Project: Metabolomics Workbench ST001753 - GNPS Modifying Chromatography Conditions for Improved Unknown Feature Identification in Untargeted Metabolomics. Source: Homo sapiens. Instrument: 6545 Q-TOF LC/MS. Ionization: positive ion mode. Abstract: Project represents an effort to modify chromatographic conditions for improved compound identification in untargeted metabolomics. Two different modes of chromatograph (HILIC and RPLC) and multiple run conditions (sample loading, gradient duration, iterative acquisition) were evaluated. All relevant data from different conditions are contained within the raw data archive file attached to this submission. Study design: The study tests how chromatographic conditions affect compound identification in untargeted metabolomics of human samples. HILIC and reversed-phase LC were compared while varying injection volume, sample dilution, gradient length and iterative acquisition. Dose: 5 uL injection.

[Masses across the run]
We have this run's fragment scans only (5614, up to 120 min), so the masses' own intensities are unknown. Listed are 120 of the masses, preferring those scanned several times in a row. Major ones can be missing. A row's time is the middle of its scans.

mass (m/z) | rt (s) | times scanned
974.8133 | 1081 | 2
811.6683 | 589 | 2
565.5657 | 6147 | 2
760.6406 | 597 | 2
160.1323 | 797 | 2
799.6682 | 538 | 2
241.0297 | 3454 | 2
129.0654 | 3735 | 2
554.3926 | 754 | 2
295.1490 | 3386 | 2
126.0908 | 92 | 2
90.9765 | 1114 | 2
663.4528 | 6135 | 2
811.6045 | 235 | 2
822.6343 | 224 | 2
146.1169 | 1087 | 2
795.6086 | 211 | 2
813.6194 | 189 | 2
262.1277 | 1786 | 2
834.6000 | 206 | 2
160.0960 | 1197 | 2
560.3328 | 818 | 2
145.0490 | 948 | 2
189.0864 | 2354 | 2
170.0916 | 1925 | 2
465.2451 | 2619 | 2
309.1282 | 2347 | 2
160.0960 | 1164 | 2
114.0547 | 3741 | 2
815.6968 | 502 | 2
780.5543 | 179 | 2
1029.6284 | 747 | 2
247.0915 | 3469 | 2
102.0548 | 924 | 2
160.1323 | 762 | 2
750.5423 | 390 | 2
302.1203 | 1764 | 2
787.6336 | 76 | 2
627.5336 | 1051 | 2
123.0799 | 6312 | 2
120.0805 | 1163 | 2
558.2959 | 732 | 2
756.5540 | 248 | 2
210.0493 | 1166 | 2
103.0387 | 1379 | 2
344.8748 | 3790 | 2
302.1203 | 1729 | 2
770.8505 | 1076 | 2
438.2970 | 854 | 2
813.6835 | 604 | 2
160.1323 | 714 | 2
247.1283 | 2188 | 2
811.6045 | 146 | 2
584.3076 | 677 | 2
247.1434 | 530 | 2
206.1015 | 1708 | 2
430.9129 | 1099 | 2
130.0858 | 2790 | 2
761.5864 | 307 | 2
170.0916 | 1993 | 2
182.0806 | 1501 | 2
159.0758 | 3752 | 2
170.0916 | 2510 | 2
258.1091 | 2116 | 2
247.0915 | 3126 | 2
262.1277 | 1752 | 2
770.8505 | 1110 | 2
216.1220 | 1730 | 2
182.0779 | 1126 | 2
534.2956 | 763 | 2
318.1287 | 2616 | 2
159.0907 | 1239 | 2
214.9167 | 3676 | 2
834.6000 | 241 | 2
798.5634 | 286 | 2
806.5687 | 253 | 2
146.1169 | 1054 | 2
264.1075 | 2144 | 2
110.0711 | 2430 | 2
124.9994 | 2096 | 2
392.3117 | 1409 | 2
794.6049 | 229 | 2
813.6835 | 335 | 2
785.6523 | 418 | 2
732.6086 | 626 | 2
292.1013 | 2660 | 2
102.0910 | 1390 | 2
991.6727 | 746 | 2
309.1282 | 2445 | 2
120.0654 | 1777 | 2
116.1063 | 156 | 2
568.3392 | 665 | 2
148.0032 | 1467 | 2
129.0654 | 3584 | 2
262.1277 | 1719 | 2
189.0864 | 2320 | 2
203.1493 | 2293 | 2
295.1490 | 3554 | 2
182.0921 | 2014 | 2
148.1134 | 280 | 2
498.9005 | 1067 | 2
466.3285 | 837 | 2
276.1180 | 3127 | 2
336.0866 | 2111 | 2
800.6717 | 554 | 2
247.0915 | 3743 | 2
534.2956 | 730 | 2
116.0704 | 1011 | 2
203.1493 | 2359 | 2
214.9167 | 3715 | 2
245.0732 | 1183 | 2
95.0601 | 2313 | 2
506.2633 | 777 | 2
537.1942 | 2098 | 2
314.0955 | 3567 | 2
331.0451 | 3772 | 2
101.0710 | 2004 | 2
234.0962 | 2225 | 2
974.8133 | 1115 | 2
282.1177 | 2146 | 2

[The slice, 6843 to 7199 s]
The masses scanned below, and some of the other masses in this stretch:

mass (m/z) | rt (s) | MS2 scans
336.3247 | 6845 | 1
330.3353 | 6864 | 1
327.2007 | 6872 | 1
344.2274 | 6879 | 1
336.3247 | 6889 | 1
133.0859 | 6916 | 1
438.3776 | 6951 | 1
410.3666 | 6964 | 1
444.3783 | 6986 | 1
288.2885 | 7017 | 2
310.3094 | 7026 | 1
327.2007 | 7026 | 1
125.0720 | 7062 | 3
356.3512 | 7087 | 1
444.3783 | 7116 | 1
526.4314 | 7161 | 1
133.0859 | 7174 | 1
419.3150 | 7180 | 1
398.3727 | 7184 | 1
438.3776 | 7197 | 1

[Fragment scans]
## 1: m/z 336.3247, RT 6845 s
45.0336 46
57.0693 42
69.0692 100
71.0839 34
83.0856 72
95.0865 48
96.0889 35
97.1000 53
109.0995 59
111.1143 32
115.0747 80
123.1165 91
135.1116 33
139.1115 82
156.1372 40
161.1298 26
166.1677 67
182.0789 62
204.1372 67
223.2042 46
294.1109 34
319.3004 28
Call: Ion formula probably C22H42NO+.
Peaks: m/z 319.3004 C22H39O+ (loss of NH3); m/z 223.2042 C15H27O+; m/z 156.1372 C9H18NO+; m/z 139.1115 C9H15O+; m/z 123.1165 C9H15+; m/z 97.1000 C7H13+; m/z 95.0865 C7H11+; m/z 83.0856 C6H11+; m/z 69.0692 C5H9+; m/z 57.0693 C4H9+; m/z 45.0336 C2H5O+

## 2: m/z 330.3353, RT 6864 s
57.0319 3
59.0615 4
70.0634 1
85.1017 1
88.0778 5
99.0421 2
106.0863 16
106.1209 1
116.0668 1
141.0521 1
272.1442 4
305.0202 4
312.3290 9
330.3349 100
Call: Ion formula probably C20H44NO2+. The call may need more than this one scan.

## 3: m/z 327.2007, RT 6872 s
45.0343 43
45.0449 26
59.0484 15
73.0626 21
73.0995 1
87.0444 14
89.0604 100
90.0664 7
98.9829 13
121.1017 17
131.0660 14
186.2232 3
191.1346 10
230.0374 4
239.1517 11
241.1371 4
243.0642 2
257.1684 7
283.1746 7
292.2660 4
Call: Likely heptaethylene glycol, OCCOCCOCCOCCOCCOCCOCCO (C14H30O8, [M+H]+).
Peaks: m/z 283.1746 C12H27O7+ (loss of C2H4O); m/z 121.1017 C9H13+; m/z 89.0604 C4H9O2+; m/z 87.0444 C4H7O2+; m/z 59.0484 C3H7O+; m/z 45.0343 C2H5O+
Structure candidates for C14H30O8 [M+H]+, most likely first: 0.71 heptaethylene glycol, OCCOCCOCCOCCOCCOCCOCCO; 0.29 none of these

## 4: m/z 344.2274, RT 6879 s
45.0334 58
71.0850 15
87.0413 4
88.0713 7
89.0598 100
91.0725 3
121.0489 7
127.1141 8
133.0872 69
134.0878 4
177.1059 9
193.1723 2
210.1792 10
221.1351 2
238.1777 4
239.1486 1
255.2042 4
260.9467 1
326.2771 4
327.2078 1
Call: Ion formula C14H34NO8+; adduct and structure open. Likely class: Organooxygen compounds.
Peaks: m/z 121.0489 C4H9O4+; m/z 89.0598 C4H9O2+; m/z 71.0850 C5H11+; m/z 45.0334 C2H5O+

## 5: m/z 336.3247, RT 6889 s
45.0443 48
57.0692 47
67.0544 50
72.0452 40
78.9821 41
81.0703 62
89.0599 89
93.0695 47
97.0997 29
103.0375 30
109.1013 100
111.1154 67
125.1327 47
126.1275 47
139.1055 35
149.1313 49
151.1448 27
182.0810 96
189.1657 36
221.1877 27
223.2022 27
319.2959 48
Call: Tentatively the lipid FA 22:2 amide (C22H41NO, [M+H]+).

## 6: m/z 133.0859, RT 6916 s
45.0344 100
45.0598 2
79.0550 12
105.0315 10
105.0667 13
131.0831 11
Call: Ion formula C6H13O3+; adduct and structure open.
Peaks: m/z 79.0550 C6H7+ (loss of 3 H2O); m/z 45.0344 C2H5O+ (loss of C4H8O2)
Structure candidates for C6H12O3 [M+H]+, most likely first: 0.15 9-Crown-3, C1COCCOCCO1; 0.10 Paraldehyde, CC1OC(C)OC(C)O1; 0.75 none of these

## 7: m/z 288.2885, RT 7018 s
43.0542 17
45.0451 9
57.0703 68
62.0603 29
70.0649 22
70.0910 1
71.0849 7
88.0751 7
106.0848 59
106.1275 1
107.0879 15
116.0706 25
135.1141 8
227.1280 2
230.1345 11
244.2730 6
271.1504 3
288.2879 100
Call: Ion formula C17H38NO2+; adduct and structure open.
Peaks: m/z 288.2879 C17H38NO2+ precursor; m/z 88.0751 C4H10NO+; m/z 71.0849 C5H11+; m/z 70.0649 C4H8N+; m/z 62.0603 C2H8NO+; m/z 57.0703 C4H9+; m/z 43.0542 C3H7+
Structure candidates for C17H34O2 [M+NH4]+, most likely first: 0.28 Methyl hexadecanoate, CCCCCCCCCCCCCCCC(=O)OC; 0.07 FA 17:0, CCCCCCCCCCCCCCCCC(=O)O; 0.65 none of these

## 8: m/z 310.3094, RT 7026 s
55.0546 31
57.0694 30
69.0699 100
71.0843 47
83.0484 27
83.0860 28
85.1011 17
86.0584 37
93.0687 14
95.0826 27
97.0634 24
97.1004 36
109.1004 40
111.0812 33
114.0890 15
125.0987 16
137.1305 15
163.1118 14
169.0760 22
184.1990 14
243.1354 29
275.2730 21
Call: Ion formula C20H40NO+; adduct and structure open.
Peaks: m/z 275.2730 C20H35+ (loss of H2O + NH3); m/z 111.0812 C7H11O+; m/z 109.1004 C8H13+; m/z 97.1004 C7H13+; m/z 93.0687 C7H9+; m/z 85.1011 C6H13+; m/z 83.0860 C6H11+; m/z 83.0484 C5H7O+; m/z 71.0843 C5H11+; m/z 69.0699 C5H9+; m/z 57.0694 C4H9+; m/z 55.0546 C4H7+

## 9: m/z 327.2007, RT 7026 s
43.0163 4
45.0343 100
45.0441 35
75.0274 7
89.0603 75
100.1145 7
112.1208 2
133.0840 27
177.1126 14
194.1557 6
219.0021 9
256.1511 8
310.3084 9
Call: Tentatively heptaethylene glycol, OCCOCCOCCOCCOCCOCCOCCO (C14H30O8, [M+H]+). This ion alone may not settle the call.
Peaks: m/z 177.1126 C8H17O4+; m/z 89.0603 C4H9O2+; m/z 45.0343 C2H5O+

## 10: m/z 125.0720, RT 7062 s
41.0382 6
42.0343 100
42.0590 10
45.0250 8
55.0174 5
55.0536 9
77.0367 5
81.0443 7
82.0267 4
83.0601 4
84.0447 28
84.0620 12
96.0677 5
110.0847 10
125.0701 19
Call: Likely formula C6H8N2O ([M+H]+, ion C6H9N2O+).
Peaks: m/z 125.0701 C6H9N2O+ precursor; m/z 84.0447 C4H6NO+ (loss of C2H3N); m/z 83.0601 C4H7N2+ (loss of C2H2O); m/z 81.0443 C4H5N2+ (loss of C2H4O); m/z 55.0536 C4H7+ (loss of C2H2N2O); m/z 55.0174 C3H3O+ (loss of C3H6N2); m/z 42.0343 C2H4N+ (loss of C4H5NO); m/z 41.0382 C3H5+ (loss of C3H4N2O)
Structure candidates for C6H8N2O [M+H]+, most likely first: 0.08 2,4-dimethyl-1H-pyrimidin-6-one, Cc1cc(=O)[nH]c(C)n1; 0.08 2,5-dimethyl-5H-pyrimidin-4-one, CC1=NC(=O)C(C)C=N1; 0.06 5-methyl-7,7a-dihydroimidazo[5,1-b][1,3]oxazole, CC1=NCC2OC=CN12; 0.05 7-methyl-1,4-dihydro-1,4-diazepin-5-one, CC1=CC(=O)NC=CN1; 0.73 none of these

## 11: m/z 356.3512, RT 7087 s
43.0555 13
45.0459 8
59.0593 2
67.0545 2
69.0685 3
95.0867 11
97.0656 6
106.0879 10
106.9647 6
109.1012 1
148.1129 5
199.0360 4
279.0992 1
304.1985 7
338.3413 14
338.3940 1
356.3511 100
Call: Ion formula C22H46NO2+; adduct and structure open.

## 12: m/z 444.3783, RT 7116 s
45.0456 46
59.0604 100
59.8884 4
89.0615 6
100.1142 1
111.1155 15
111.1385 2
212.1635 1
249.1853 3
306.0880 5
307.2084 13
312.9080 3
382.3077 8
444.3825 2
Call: Formula candidates: C24H50N3O4+ 0.53. Top candidate: [M+H]+ of C24H49N3O4. Assuming C24H50N3O4+: fragment formulas: 382.3077 C21H40N3O3+, 111.1155 C8H15+, 59.0604 C2H7N2+. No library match.

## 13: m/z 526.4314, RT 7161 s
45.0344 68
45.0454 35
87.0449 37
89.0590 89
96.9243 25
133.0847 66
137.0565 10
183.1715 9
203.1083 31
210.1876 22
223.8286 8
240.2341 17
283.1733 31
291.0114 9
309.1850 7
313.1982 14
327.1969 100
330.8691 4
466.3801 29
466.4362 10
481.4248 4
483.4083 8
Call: Likely formula C27H56O8 ([M+NH4]+, ion C27H60NO8+). This scan alone may not settle the call.
Peaks: m/z 283.1733 C12H27O7+; m/z 87.0449 C4H7O2+; m/z 45.0344 C2H5O+
Structure candidates for C27H56O8 [M+NH4]+, most likely first: 0.06 CCCCCCCCCCCC(C)OCCOCCOCCOCCOCCOCCOCCO (in silico); 0.05 CCCCCCCCCCCCCOCCOCCOCCOCCOCCOCCOCCO; 0.89 none of these

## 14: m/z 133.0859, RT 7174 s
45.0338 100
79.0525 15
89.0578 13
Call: Ion formula C6H13O3+; adduct and structure open.
Peaks: m/z 45.0338 C2H5O+ (loss of C4H8O2)
Structure candidates for C6H12O3 [M+H]+, most likely first: 0.15 9-Crown-3, C1COCCOCCO1; 0.10 Paraldehyde, CC1OC(C)OC(C)O1; 0.75 none of these

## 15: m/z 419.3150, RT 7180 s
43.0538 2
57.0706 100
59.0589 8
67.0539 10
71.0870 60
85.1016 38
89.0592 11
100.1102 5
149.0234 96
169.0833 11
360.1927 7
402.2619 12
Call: Fragments with one fitting formula: 89.0592 C4H9O2+, 85.1016 C6H13+, 67.0539 C5H7+, 57.0706 C4H9+. No formula scored well. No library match.

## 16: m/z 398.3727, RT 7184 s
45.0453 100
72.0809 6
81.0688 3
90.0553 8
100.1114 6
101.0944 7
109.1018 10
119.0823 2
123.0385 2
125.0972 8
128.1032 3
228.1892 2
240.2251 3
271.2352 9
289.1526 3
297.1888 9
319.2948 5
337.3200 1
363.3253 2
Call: Fragments with one fitting formula: 109.1018 C8H13+, 100.1114 C6H14N+, 90.0553 C3H8NO2+, 72.0809 C4H10N+. Formula candidates: C23H48N3O2+ 0.39. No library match.

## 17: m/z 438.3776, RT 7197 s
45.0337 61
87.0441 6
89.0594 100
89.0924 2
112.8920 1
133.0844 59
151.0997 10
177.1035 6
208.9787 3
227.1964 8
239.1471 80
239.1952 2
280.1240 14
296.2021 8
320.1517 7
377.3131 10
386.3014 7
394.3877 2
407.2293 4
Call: [M+NH4]+ of C23H48O6; a weak lead is 2-[2-[2-[2-(2-tridecoxyethoxy)ethoxy]ethoxy]ethoxy]ethanol, CCCCCCCCCCCCCOCCOCCOCCOCCOCCO or something close to it. Likely class: Organooxygen compounds.
Peaks: m/z 239.1471 C10H23O6+; m/z 151.0997 C9H13NO+•; m/z 87.0441 C4H7O2+; m/z 45.0337 C2H5O+
Structure candidates for C23H48O6 [M+NH4]+, most likely first: 0.18 2-[2-[2-[2-(2-tridecoxyethoxy)ethoxy]ethoxy]ethoxy]ethanol, CCCCCCCCCCCCCOCCOCCOCCOCCOCCO; 0.05 CCCCCCCCCCCC(C)OCCOCCOCCOCCOCCO (in silico); 0.77 none of these

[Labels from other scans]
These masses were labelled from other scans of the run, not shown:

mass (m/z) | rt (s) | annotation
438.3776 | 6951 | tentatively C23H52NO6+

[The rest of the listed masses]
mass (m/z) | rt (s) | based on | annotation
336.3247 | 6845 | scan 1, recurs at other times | tentatively C22H42NO+ (perhaps background, or a peak's tail)
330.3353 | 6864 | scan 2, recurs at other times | tentatively C20H44NO2+ (perhaps background, or a peak's tail)
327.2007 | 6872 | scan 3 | likely heptaethylene glycol, C14H30O8 [M+H]+, usually a lab contaminant
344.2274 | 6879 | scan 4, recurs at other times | C14H34NO8+ (perhaps background, or a peak's tail)
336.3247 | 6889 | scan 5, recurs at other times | tentatively FA 22:2 amide, C22H41NO [M+H]+, usually a lab contaminant (perhaps background, or a peak's tail)
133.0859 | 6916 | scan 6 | C6H13O3+
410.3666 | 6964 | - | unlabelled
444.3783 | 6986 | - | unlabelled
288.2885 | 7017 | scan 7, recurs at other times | C17H38NO2+ (perhaps background, or a peak's tail)
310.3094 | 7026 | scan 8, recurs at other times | C20H40NO+ (perhaps background, or a peak's tail)
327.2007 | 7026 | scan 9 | tentatively heptaethylene glycol, C14H30O8 [M+H]+, usually a lab contaminant
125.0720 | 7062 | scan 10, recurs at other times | probably C6H8N2O [M+H]+ (perhaps background, or a peak's tail)
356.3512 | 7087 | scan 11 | probably C22H46NO2+
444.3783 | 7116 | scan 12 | unlabelled
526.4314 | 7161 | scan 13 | probably C27H56O8 [M+NH4]+
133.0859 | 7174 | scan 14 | C6H13O3+
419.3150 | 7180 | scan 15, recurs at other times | unlabelled (perhaps background, or a peak's tail)
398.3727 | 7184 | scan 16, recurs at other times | unlabelled (perhaps background, or a peak's tail)
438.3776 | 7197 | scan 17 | tentatively 2-[2-[2-[2-(2-tridecoxyethoxy)ethoxy]ethoxy]ethoxy]ethanol or an isomer, C23H48O6 [M+NH4]+, usually a lab contaminant